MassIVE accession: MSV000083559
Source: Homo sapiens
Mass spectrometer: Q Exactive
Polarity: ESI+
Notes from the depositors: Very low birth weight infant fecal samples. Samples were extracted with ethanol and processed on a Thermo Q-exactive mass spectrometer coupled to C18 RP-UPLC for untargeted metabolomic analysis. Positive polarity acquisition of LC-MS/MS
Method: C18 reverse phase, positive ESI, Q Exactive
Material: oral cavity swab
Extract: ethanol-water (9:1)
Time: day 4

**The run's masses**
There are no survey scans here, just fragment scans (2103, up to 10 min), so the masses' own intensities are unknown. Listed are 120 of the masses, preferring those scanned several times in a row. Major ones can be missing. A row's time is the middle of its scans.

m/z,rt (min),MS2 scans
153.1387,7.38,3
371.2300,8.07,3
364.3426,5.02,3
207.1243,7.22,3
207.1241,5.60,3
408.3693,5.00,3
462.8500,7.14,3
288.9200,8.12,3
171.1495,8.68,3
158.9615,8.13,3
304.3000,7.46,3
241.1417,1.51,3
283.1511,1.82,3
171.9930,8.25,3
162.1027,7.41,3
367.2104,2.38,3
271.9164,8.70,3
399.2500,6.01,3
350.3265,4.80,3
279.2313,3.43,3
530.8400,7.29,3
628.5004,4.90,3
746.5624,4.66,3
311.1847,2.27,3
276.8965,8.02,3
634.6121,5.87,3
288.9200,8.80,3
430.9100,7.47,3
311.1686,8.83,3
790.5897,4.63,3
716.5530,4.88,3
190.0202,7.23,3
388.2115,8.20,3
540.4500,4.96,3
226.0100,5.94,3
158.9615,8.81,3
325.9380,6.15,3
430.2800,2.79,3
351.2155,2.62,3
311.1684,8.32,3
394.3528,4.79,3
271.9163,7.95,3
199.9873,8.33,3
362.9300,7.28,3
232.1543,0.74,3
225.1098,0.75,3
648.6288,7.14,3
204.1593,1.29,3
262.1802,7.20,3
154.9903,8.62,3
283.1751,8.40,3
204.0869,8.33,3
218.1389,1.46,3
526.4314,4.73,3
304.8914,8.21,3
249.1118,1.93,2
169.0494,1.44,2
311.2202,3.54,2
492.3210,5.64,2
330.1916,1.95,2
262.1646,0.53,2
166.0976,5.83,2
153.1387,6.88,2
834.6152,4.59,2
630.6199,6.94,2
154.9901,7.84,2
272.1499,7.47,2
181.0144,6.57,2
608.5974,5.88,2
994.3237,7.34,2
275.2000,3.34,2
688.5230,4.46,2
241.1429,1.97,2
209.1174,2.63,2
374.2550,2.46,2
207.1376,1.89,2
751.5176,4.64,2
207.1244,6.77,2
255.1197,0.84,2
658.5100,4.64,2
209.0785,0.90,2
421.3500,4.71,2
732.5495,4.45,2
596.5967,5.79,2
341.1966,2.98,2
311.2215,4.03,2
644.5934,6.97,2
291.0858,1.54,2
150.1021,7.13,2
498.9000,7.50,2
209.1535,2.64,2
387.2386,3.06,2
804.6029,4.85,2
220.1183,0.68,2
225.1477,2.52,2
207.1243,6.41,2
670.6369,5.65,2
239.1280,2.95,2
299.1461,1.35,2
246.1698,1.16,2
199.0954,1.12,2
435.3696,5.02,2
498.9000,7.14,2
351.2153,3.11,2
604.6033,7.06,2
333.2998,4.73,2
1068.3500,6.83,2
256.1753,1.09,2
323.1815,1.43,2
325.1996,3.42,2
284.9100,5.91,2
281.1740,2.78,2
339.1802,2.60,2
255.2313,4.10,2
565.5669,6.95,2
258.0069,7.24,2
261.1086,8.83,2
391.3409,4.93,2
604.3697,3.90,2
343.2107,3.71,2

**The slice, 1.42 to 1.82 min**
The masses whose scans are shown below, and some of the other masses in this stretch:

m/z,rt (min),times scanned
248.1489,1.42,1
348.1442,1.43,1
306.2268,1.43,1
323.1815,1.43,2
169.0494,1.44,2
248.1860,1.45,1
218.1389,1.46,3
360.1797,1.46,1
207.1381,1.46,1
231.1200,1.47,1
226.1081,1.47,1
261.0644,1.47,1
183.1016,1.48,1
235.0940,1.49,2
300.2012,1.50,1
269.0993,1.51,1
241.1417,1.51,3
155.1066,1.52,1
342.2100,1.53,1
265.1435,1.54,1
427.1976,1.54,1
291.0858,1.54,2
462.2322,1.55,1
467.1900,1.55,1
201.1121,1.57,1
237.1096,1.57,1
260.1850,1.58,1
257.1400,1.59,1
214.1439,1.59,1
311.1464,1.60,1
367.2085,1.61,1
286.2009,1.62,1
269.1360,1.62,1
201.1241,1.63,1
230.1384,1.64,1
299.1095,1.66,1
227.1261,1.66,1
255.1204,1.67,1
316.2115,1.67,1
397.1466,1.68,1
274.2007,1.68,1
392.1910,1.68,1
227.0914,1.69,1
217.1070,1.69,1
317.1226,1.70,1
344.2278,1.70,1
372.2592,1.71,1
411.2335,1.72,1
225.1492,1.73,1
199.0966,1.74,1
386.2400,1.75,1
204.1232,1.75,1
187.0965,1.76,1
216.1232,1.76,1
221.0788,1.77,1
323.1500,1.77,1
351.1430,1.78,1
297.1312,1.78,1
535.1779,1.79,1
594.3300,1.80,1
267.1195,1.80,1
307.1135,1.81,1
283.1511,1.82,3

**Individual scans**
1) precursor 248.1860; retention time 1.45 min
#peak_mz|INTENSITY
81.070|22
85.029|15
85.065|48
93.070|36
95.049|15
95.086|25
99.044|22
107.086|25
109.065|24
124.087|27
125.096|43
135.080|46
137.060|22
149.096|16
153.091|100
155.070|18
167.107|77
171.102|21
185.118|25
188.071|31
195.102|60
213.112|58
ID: Likely formula C12H22O4 ([M+NH4]+, ion C12H26NO4+).
Fragment ions:
- 185.118 C10H17O3+
- 171.102 C9H15O3+
- 167.107 C10H15O2+
- 153.091 C9H13O2+
- 149.096 C10H13O+
- 135.080 C9H11O+
- 125.096 C8H13O+
- 109.065 C7H9O+
- 107.086 C8H11+
- 99.044 C5H7O2+
- 95.086 C7H11+
- 95.049 C6H7O+
- 93.070 C7H9+
- 85.065 C5H9O+
- 85.029 C4H5O2+
- 81.070 C6H9+

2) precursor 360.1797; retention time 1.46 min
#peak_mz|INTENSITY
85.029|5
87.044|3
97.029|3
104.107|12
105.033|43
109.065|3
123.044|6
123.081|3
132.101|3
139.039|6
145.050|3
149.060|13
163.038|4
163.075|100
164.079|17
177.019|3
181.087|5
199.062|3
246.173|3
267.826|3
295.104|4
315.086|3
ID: [M+NH4]+ of C20H22O5; best candidate, uncertain: Di(propylene glycol) dibenzoate, CC(COCC(C)OC(=O)c1ccccc1)OC(=O)c1ccccc1. Class: Benzene and substituted derivatives.
Fragment ions:
- 181.087 C10H13O3+
- 163.075 C10H11O2+
- 163.038 C9H7O3+
- 149.060 C9H9O2+
- 139.039 C7H7O3+
- 123.044 C7H7O2+
- 105.033 C7H5O+
- 85.029 C4H5O2+
Structure candidates for C20H22O5 [M+NH4]+, most likely first:
- Di(propylene glycol) dibenzoate, CC(COCC(C)OC(=O)c1ccccc1)OC(=O)c1ccccc1: 0.60
- 2-(2-benzoyloxypropoxy)propyl benzoate, CC(COC(=O)c1ccccc1)OCC(C)OC(=O)c1ccccc1: 0.14
- 2-(1-benzoyloxypropan-2-yloxy)propyl benzoate, CC(COC(=O)c1ccccc1)OC(C)COC(=O)c1ccccc1: 0.06
- 3-(3-benzoyloxypropoxy)propyl benzoate, O=C(OCCCOCCCOC(=O)c1ccccc1)c1ccccc1: 0.04
- none of these: 0.16

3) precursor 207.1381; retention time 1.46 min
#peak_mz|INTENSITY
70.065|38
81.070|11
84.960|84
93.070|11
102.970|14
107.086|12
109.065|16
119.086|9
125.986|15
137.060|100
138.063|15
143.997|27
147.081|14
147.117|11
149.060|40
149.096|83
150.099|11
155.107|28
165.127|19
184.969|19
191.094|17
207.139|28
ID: Losses from the precursor: C2H2O to 165.127, C2H4O2 to 147.117. Fragments with one fitting formula: 147.117 C11H15+, 119.086 C9H11+, 107.086 C8H11+, 93.070 C7H9+, 81.070 C6H9+, 70.065 C4H8N+. Often a marker: 70.065 (proline immonium); isomers are possible. No formula scored well. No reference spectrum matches.

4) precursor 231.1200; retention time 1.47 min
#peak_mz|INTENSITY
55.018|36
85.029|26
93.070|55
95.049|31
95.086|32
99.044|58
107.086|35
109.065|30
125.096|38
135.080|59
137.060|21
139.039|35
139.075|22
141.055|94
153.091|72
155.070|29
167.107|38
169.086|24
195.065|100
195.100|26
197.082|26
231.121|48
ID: Composition C9H20NaO5+; not identified further. Another ion of the same compound would help confirm this.
Fragment ions:
- 231.121 precursor
- 153.091 C9H13O2+
- 139.075 C8H11O2+
- 135.080 C9H11O+
- 125.096 C8H13O+
- 109.065 C7H9O+
- 107.086 C8H11+
- 99.044 C5H7O2+
- 95.086 C7H11+
- 95.049 C6H7O+
- 93.070 C7H9+
- 85.029 C4H5O2+
- 55.018 C3H3O+

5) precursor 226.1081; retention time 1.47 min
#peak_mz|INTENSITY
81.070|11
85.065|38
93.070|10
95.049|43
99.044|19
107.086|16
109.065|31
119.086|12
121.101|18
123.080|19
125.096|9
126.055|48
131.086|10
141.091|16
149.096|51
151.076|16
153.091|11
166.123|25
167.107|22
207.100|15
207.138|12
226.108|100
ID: Likely formula C11H15NO4 ([M+H]+, ion C11H16NO4+). A better scan would help confirm this.
Fragment ions:
- 226.108 precursor
- 167.107 C10H15O2+ (CHNO2 lost)
- 153.091 C9H13O2+ (C2H3NO2 lost)
- 151.076 C9H11O2+ (C2H5NO2 lost)
- 149.096 C10H13O+ (CH3NO3 lost)
- 141.091 C8H13O2+ (C3H3NO2 lost)
- 131.086 C10H11+ (CH5NO4 lost)
- 126.055 C6H8NO2+
- 125.096 C8H13O+
- 123.080 C8H11O+
- 121.101 C9H13+
- 119.086 C9H11+
- 109.065 C7H9O+
- 107.086 C8H11+
- 99.044 C5H7O2+
- 95.049 C6H7O+
- 93.070 C7H9+
- 85.065 C5H9O+
- 81.070 C6H9+

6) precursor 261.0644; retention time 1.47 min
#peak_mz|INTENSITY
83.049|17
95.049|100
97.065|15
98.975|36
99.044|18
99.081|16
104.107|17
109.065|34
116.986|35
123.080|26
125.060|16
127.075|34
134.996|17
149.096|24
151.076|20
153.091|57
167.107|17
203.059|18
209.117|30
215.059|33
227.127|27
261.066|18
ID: Likely calcium adduct ion: CaC9H17O6+.

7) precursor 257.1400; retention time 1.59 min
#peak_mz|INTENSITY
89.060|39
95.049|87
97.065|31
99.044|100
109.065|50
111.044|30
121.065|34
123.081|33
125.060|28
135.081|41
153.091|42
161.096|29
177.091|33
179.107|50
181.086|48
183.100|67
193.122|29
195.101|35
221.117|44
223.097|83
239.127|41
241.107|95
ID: Fragments with one fitting formula: 89.060 C4H9O2+. Often a marker: 89.060 (polyethylene glycol unit); isomers are possible. No formula scored well. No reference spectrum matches.

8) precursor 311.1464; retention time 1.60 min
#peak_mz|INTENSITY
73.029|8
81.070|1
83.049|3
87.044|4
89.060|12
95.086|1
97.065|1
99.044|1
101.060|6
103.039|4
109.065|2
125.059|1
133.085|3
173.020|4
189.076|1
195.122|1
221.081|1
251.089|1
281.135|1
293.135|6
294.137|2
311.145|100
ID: Tentative composition C14H24NaO6+. A better scan would help confirm this.
Fragment ions:
- 311.145 precursor
- 293.135 C14H22NaO5+ (H2O lost)
- 281.135 C13H22NaO5+ (CH2O lost)
- 251.089 C11H16NaO5+ (C3H8O lost)
- 195.122 C8H19O5+
- 189.076 C8H13O5+
- 133.085 C6H13O3+
- 125.059 C7H9O2+
- 109.065 C7H9O+
- 103.039 C4H7O3+
- 101.060 C5H9O2+
- 99.044 C5H7O2+
- 97.065 C6H9O+
- 95.086 C7H11+
- 89.060 C4H9O2+
- 87.044 C4H7O2+
- 83.049 C5H7O+
- 81.070 C6H9+
- 73.029 C3H5O2+

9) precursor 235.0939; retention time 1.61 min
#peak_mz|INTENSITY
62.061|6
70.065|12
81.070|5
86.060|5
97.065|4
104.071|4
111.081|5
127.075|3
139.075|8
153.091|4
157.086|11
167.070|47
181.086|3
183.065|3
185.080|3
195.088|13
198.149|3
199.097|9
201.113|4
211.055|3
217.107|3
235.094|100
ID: Fragments with one fitting formula: 104.071 C4H10NO2+, 86.060 C4H8NO+, 81.070 C6H9+, 70.065 C4H8N+, 62.061 C2H8NO+. Often a marker: 70.065 (proline immonium); isomers are possible. No formula scored well. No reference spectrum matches.

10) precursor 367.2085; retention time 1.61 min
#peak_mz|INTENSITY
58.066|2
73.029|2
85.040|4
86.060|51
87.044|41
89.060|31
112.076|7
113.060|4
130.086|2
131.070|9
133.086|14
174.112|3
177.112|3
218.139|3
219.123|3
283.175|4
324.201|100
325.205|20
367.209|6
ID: Losses from the precursor: HNCO to 324.201. Fragments with one fitting formula: 89.060 C4H9O2+, 87.044 C4H7O2+, 86.060 C4H8NO+. Often a marker: 89.060 (polyethylene glycol unit); isomers are possible. No formula scored well. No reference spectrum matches.

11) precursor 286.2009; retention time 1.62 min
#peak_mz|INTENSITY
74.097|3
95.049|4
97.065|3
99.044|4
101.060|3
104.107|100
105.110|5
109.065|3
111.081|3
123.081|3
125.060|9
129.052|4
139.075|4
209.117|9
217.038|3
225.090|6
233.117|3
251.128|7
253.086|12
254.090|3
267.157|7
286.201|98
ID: Likely formula C15H28NO4 ([M]+, ion C15H28NO4+).
Fragment ions:
- 286.201 precursor
- 209.117 C12H17O3+
- 139.075 C8H11O2+
- 125.060 C7H9O2+
- 104.107 C5H14NO+
- 99.044 C5H7O2+

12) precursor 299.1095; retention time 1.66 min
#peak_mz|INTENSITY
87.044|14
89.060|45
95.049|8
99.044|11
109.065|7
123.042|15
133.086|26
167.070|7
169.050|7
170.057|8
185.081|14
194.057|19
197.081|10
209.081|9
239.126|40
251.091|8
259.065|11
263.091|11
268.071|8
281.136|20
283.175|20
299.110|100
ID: Fragments with one fitting formula: 89.060 C4H9O2+, 87.044 C4H7O2+. Often a marker: 89.060 (polyethylene glycol unit); isomers are possible. Tentative formulas, best first: C12H20NaO7+, score 0.22. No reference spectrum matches.

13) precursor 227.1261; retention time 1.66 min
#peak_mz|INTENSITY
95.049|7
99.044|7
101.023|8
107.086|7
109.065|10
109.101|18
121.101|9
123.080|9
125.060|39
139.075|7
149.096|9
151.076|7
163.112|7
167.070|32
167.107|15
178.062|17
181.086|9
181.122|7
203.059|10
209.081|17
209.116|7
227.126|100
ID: Losses from the precursor: H2O to 209.116. Fragments with one fitting formula: 121.101 C9H13+, 109.101 C8H13+, 107.086 C8H11+, 101.023 C4H5O3+. No formula scored well. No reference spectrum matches.

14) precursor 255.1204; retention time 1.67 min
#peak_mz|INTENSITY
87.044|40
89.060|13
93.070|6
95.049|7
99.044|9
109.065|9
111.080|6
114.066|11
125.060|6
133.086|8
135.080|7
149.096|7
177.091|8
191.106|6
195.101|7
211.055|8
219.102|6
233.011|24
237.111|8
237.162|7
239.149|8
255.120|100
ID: Likely formula C11H20O5 ([M+Na]+, ion C11H20NaO5+). A better scan would help confirm this.
Fragment ions:
- 255.120 precursor
- 237.111 C11H18NaO4+ (H2O lost)
- 195.101 C11H15O3+
- 177.091 C11H13O2+
- 149.096 C10H13O+
- 135.080 C9H11O+
- 133.086 C6H13O3+
- 125.060 C7H9O2+
- 111.080 C7H11O+
- 109.065 C7H9O+
- 99.044 C5H7O2+
- 95.049 C6H7O+
- 93.070 C7H9+
- 89.060 C4H9O2+
- 87.044 C4H7O2+

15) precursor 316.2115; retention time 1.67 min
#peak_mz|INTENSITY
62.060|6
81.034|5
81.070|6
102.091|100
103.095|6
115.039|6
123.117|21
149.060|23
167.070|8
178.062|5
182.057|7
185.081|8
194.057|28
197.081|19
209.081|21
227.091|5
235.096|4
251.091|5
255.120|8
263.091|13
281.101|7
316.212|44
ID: Likely formula C16H29NO5 ([M+H]+, ion C16H30NO5+). A better scan would help confirm this.
Fragment ions:
- 316.212 precursor
- 185.081 C9H13O4+
- 167.070 C9H11O3+
- 149.060 C9H9O2+
- 123.117 C9H15+
- 115.039 C5H7O3+
- 102.091 C5H12NO+
- 81.070 C6H9+
- 81.034 C5H5O+
- 62.060 C2H8NO+
Structure candidates for C16H29NO5 [M+H]+, most likely first:
- COC(=O)CCC(=O)OCCN1C(C)(C)CC(O)CC1(C)C: 0.40
- C=C(CC(=O)OC)OOCCN1C(C)(C)CC(O)CC1(C)C: 0.04
- none of these: 0.56

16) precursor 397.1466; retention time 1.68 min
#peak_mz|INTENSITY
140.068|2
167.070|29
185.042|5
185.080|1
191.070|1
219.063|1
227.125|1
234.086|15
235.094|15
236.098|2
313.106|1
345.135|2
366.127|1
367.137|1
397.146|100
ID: Tentatively Dihydrosyringin, COc1cc(CCCO)cc(OC)c1OC1OC(CO)C(O)C(O)C1O or a related isomer (C17H26O9, [M+Na]+).
Fragment ions:
- 397.146 precursor
- 235.094 C11H16NaO4+
- 234.086 C11H15NaO4+•
- 191.070 C11H11O3+
- 185.080 C9H13O4+
- 185.042 C6H10NaO5+
- 167.070 C9H11O3+
Structure candidates for C17H26O9 [M+Na]+, most likely first:
- Dihydrosyringin, COc1cc(CCCO)cc(OC)c1OC1OC(CO)C(O)C(O)C1O: 0.41
- none of these: 0.59

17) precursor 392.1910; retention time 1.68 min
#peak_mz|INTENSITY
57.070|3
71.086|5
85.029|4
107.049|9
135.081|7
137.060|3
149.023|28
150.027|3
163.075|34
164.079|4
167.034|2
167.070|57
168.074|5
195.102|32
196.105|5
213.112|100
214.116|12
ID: Comes out with scan 16, and together they fit one molecule, C17H26O9, as [M+Na]+ there and [M+NH4]+ here. Tentatively Dihydrosyringin, COc1cc(CCCO)cc(OC)c1OC1OC(CO)C(O)C(O)C1O or a related isomer (C17H26O9, [M+NH4]+). Class: Organooxygen compounds.
Fragment ions:
- 213.112 C11H17O4+
- 195.102 C11H15O3+
- 167.070 C9H11O3+
- 163.075 C10H11O2+
- 149.023 C8H5O3+
- 135.081 C9H11O+
- 107.049 C7H7O+
- 85.029 C4H5O2+
- 71.086 C5H11+

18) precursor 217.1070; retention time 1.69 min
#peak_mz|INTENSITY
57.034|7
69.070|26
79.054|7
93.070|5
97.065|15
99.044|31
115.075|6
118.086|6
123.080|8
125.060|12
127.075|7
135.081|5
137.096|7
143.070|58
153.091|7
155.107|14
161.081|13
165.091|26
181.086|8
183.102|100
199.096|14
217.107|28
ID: Likely formula C10H16O5 ([M+H]+, ion C10H17O5+).
Fragment ions:
- 217.107 precursor
- 199.096 C10H15O4+ (H2O lost)
- 181.086 C10H13O3+ (2 H2O lost)
- 161.081 C7H13O4+ (C3H4O lost)
- 155.107 C9H15O2+ (CH2O3 lost)
- 153.091 C9H13O2+ (CH2O2 + H2O lost)
- 143.070 C7H11O3+ (C3H6O2 lost)
- 137.096 C9H13O+ (CH4O4 lost)
- 135.081 C9H11O+
- 127.075 C7H11O2+ (C3H6O3 lost)
- 125.060 C7H9O2+ (C3H8O3 lost)
- 123.080 C8H11O+ (C2H6O4 lost)
- 115.075 C6H11O2+
- 99.044 C5H7O2+
- 97.065 C6H9O+
- 93.070 C7H9+
- 79.054 C6H7+
- 69.070 C5H9+
- 57.034 C3H5O+

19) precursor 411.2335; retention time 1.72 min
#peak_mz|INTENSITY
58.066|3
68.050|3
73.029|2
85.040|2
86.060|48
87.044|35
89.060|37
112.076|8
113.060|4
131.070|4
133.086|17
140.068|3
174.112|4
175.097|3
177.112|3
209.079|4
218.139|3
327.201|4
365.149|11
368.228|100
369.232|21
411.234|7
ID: Losses from the precursor: HNCO to 368.228. Fragments with one fitting formula: 89.060 C4H9O2+, 87.044 C4H7O2+, 86.060 C4H8NO+. Often a marker: 89.060 (polyethylene glycol unit); isomers are possible. Tentative formulas, best first: C17H35N2O9+, score 0.19. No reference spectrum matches.

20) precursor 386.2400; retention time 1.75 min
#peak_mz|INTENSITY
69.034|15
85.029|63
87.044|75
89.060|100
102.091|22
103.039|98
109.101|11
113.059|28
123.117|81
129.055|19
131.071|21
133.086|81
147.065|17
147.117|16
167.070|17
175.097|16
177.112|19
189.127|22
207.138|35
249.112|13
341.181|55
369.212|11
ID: Composition C16H36NO9+; not identified further. A better scan would help confirm this.
Fragment ions:
- 369.212 C16H33O9+ (NH3 lost)
- 341.181 C14H29O9+ (C2H7N lost)
- 207.138 C13H19O2+
- 189.127 C13H17O+
- 177.112 C8H17O4+
- 175.097 C8H15O4+
- 167.070 C9H11O3+
- 147.117 C11H15+
- 147.065 C6H11O4+
- 133.086 C6H13O3+
- 131.071 C6H11O3+
- 129.055 C6H9O3+
- 123.117 C9H15+
- 113.059 C6H9O2+
- 109.101 C8H13+
- 103.039 C4H7O3+
- 89.060 C4H9O2+
- 87.044 C4H7O2+
- 85.029 C4H5O2+
- 69.034 C4H5O+

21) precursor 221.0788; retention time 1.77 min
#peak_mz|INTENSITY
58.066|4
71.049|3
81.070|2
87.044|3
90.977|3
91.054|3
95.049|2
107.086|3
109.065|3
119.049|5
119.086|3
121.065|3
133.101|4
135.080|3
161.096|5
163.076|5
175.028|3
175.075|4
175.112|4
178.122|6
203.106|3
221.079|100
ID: Tentative composition C10H14NaO4+.
Fragment ions:
- 221.079 precursor
- 163.076 C10H11O2+
- 135.080 C9H11O+ (CH3NaO3 lost)
- 121.065 C8H9O+
- 119.086 C9H11+
- 119.049 C8H7O+
- 109.065 C7H9O+
- 107.086 C8H11+
- 95.049 C6H7O+
- 91.054 C7H7+
- 87.044 C4H7O2+
- 81.070 C6H9+
- 71.049 C4H7O+

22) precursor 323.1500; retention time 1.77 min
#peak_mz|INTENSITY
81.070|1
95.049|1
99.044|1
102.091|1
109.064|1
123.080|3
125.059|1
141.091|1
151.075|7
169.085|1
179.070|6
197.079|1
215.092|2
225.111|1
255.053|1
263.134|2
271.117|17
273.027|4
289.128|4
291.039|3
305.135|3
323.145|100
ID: Fragments with one fitting formula: 81.070 C6H9+. No formula scored well. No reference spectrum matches.

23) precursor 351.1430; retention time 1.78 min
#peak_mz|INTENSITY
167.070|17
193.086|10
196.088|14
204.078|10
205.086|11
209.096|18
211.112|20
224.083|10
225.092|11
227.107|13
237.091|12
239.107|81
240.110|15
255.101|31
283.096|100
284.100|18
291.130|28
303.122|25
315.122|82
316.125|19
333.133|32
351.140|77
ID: Losses from the precursor: H2O to 333.133, 2 H2O to 315.122, C6H10O4 to 205.086. No formula scored well. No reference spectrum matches.

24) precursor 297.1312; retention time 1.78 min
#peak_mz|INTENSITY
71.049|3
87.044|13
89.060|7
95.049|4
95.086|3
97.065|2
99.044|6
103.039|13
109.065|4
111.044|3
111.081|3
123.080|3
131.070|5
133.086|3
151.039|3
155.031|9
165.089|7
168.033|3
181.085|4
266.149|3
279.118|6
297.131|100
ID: Likely formula C13H22O6 ([M+Na]+, ion C13H22NaO6+).
Fragment ions:
- 297.131 precursor
- 181.085 C10H13O3+
- 165.089 C8H14NaO2+
- 155.031 C5H8NaO4+
- 151.039 C8H7O3+
- 133.086 C6H13O3+
- 131.070 C6H11O3+
- 123.080 C8H11O+
- 111.081 C7H11O+
- 111.044 C6H7O2+
- 109.065 C7H9O+
- 103.039 C4H7O3+
- 99.044 C5H7O2+
- 97.065 C6H9O+
- 95.086 C7H11+
- 95.049 C6H7O+
- 89.060 C4H9O2+
- 87.044 C4H7O2+
- 71.049 C4H7O+

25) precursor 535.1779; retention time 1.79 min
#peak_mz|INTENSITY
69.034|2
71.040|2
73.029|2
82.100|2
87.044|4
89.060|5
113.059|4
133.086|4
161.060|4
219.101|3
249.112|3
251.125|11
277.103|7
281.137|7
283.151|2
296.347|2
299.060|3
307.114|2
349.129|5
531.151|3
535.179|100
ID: Likely formula C24H32O12 ([M+Na]+, ion C24H32NaO12+). A better scan would help confirm this.
Fragment ions:
- 535.179 precursor
- 349.129 C18H21O7+
- 307.114 C14H20NaO6+
- 283.151 C13H24NaO5+
- 281.137 C13H22NaO5+
- 277.103 C22H13+
- 251.125 C12H20NaO4+
- 249.112 C14H17O4+
- 219.101 C13H15O3+
- 161.060 C10H9O2+
- 133.086 C6H13O3+
- 113.059 C6H9O2+
- 89.060 C4H9O2+
- 87.044 C4H7O2+
- 73.029 C3H5O2+
- 69.034 C4H5O+

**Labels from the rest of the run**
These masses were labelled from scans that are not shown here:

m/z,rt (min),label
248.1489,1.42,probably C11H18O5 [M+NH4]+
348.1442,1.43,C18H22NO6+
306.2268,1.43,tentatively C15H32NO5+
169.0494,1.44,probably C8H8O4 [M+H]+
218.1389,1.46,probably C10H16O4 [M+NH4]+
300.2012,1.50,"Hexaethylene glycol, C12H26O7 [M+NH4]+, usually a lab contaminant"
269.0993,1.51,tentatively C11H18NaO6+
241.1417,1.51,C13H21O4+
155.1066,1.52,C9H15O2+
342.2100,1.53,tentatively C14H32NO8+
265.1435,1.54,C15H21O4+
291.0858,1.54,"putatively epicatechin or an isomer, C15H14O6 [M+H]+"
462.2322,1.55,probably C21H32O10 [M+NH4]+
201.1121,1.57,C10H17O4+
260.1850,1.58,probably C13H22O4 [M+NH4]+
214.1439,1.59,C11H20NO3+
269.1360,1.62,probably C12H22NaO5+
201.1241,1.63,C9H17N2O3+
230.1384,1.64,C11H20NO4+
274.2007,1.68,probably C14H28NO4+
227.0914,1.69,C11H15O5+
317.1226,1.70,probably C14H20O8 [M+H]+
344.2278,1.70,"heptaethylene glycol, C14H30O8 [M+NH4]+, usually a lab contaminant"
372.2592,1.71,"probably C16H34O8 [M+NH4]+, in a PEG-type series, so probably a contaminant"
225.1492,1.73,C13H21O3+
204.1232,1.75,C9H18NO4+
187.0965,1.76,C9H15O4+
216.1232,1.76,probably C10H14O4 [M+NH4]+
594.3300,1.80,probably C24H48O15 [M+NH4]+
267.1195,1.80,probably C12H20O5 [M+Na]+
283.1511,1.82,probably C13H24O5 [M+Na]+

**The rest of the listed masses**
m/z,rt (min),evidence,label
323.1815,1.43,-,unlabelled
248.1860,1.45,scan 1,probably C12H22O4 [M+NH4]+
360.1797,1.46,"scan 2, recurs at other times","tentatively Di(propylene glycol) dibenzoate, C20H22O5 [M+NH4]+, usually a lab contaminant (perhaps background, or a peak's tail)"
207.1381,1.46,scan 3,unlabelled
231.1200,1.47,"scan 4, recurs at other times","probably C9H20NaO5+ (perhaps background, or a peak's tail)"
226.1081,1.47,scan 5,probably C11H15NO4 [M+H]+
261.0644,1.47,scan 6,probably a calcium adduct ion
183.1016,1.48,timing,probably [M+H-H2O]+ of the molecule that gives 218.1389 (C10H16O4)
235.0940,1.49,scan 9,unlabelled
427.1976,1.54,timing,probably [M+H-H2O]+ of the molecule that gives 462.2322 (C21H32O10)
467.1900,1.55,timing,probably [M+Na]+ of the molecule that gives 462.2322 (C21H32O10)
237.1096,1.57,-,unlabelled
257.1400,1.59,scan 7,unlabelled
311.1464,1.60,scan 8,tentatively C14H24NaO6+
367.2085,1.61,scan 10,unlabelled
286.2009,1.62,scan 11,probably C15H28NO4 [M]+
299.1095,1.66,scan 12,unlabelled
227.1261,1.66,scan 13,unlabelled
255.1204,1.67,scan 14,probably C11H20O5 [M+Na]+
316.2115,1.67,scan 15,probably C16H29NO5 [M+H]+
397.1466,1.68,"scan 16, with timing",probably [M+Na]+ of the molecule that gives 392.1910 (tentatively Dihydrosyringin or an isomer)
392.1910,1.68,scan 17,"tentatively Dihydrosyringin or an isomer, C17H26O9 [M+NH4]+"
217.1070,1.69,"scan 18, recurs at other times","probably C10H16O5 [M+H]+ (perhaps background, or a peak's tail)"
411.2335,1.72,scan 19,unlabelled
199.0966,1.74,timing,probably [M+H]+ of the molecule that gives 216.1232 (C10H14O4)
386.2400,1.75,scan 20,probably C16H36NO9+
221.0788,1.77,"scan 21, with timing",probably [M+Na]+ of the molecule that gives 216.1232 (C10H14O4)
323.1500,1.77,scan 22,unlabelled
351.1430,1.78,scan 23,unlabelled
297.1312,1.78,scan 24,probably C13H22O6 [M+Na]+
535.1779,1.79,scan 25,probably C24H32O12 [M+Na]+
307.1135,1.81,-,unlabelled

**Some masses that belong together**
- At 1.46 min, 2 masses probably come from one molecule, C10H16O4: 218.1389 [M+NH4]+ and 183.1016 [M+H-H2O]+.
- At 1.55 min, 3 masses probably come from one molecule, C21H32O10: 462.2322 [M+NH4]+, 467.1900 [M+Na]+ and 427.1976 [M+H-H2O]+.
- At 1.68 min, 2 masses probably come from one molecule, tentatively Dihydrosyringin or an isomer (C17H26O9): 392.1910 [M+NH4]+ and 397.1466 [M+Na]+.
- At 1.76 min, 3 masses probably come from one molecule, C10H14O4: 216.1232 [M+NH4]+, 199.0966 [M+H]+ and 221.0788 [M+Na]+.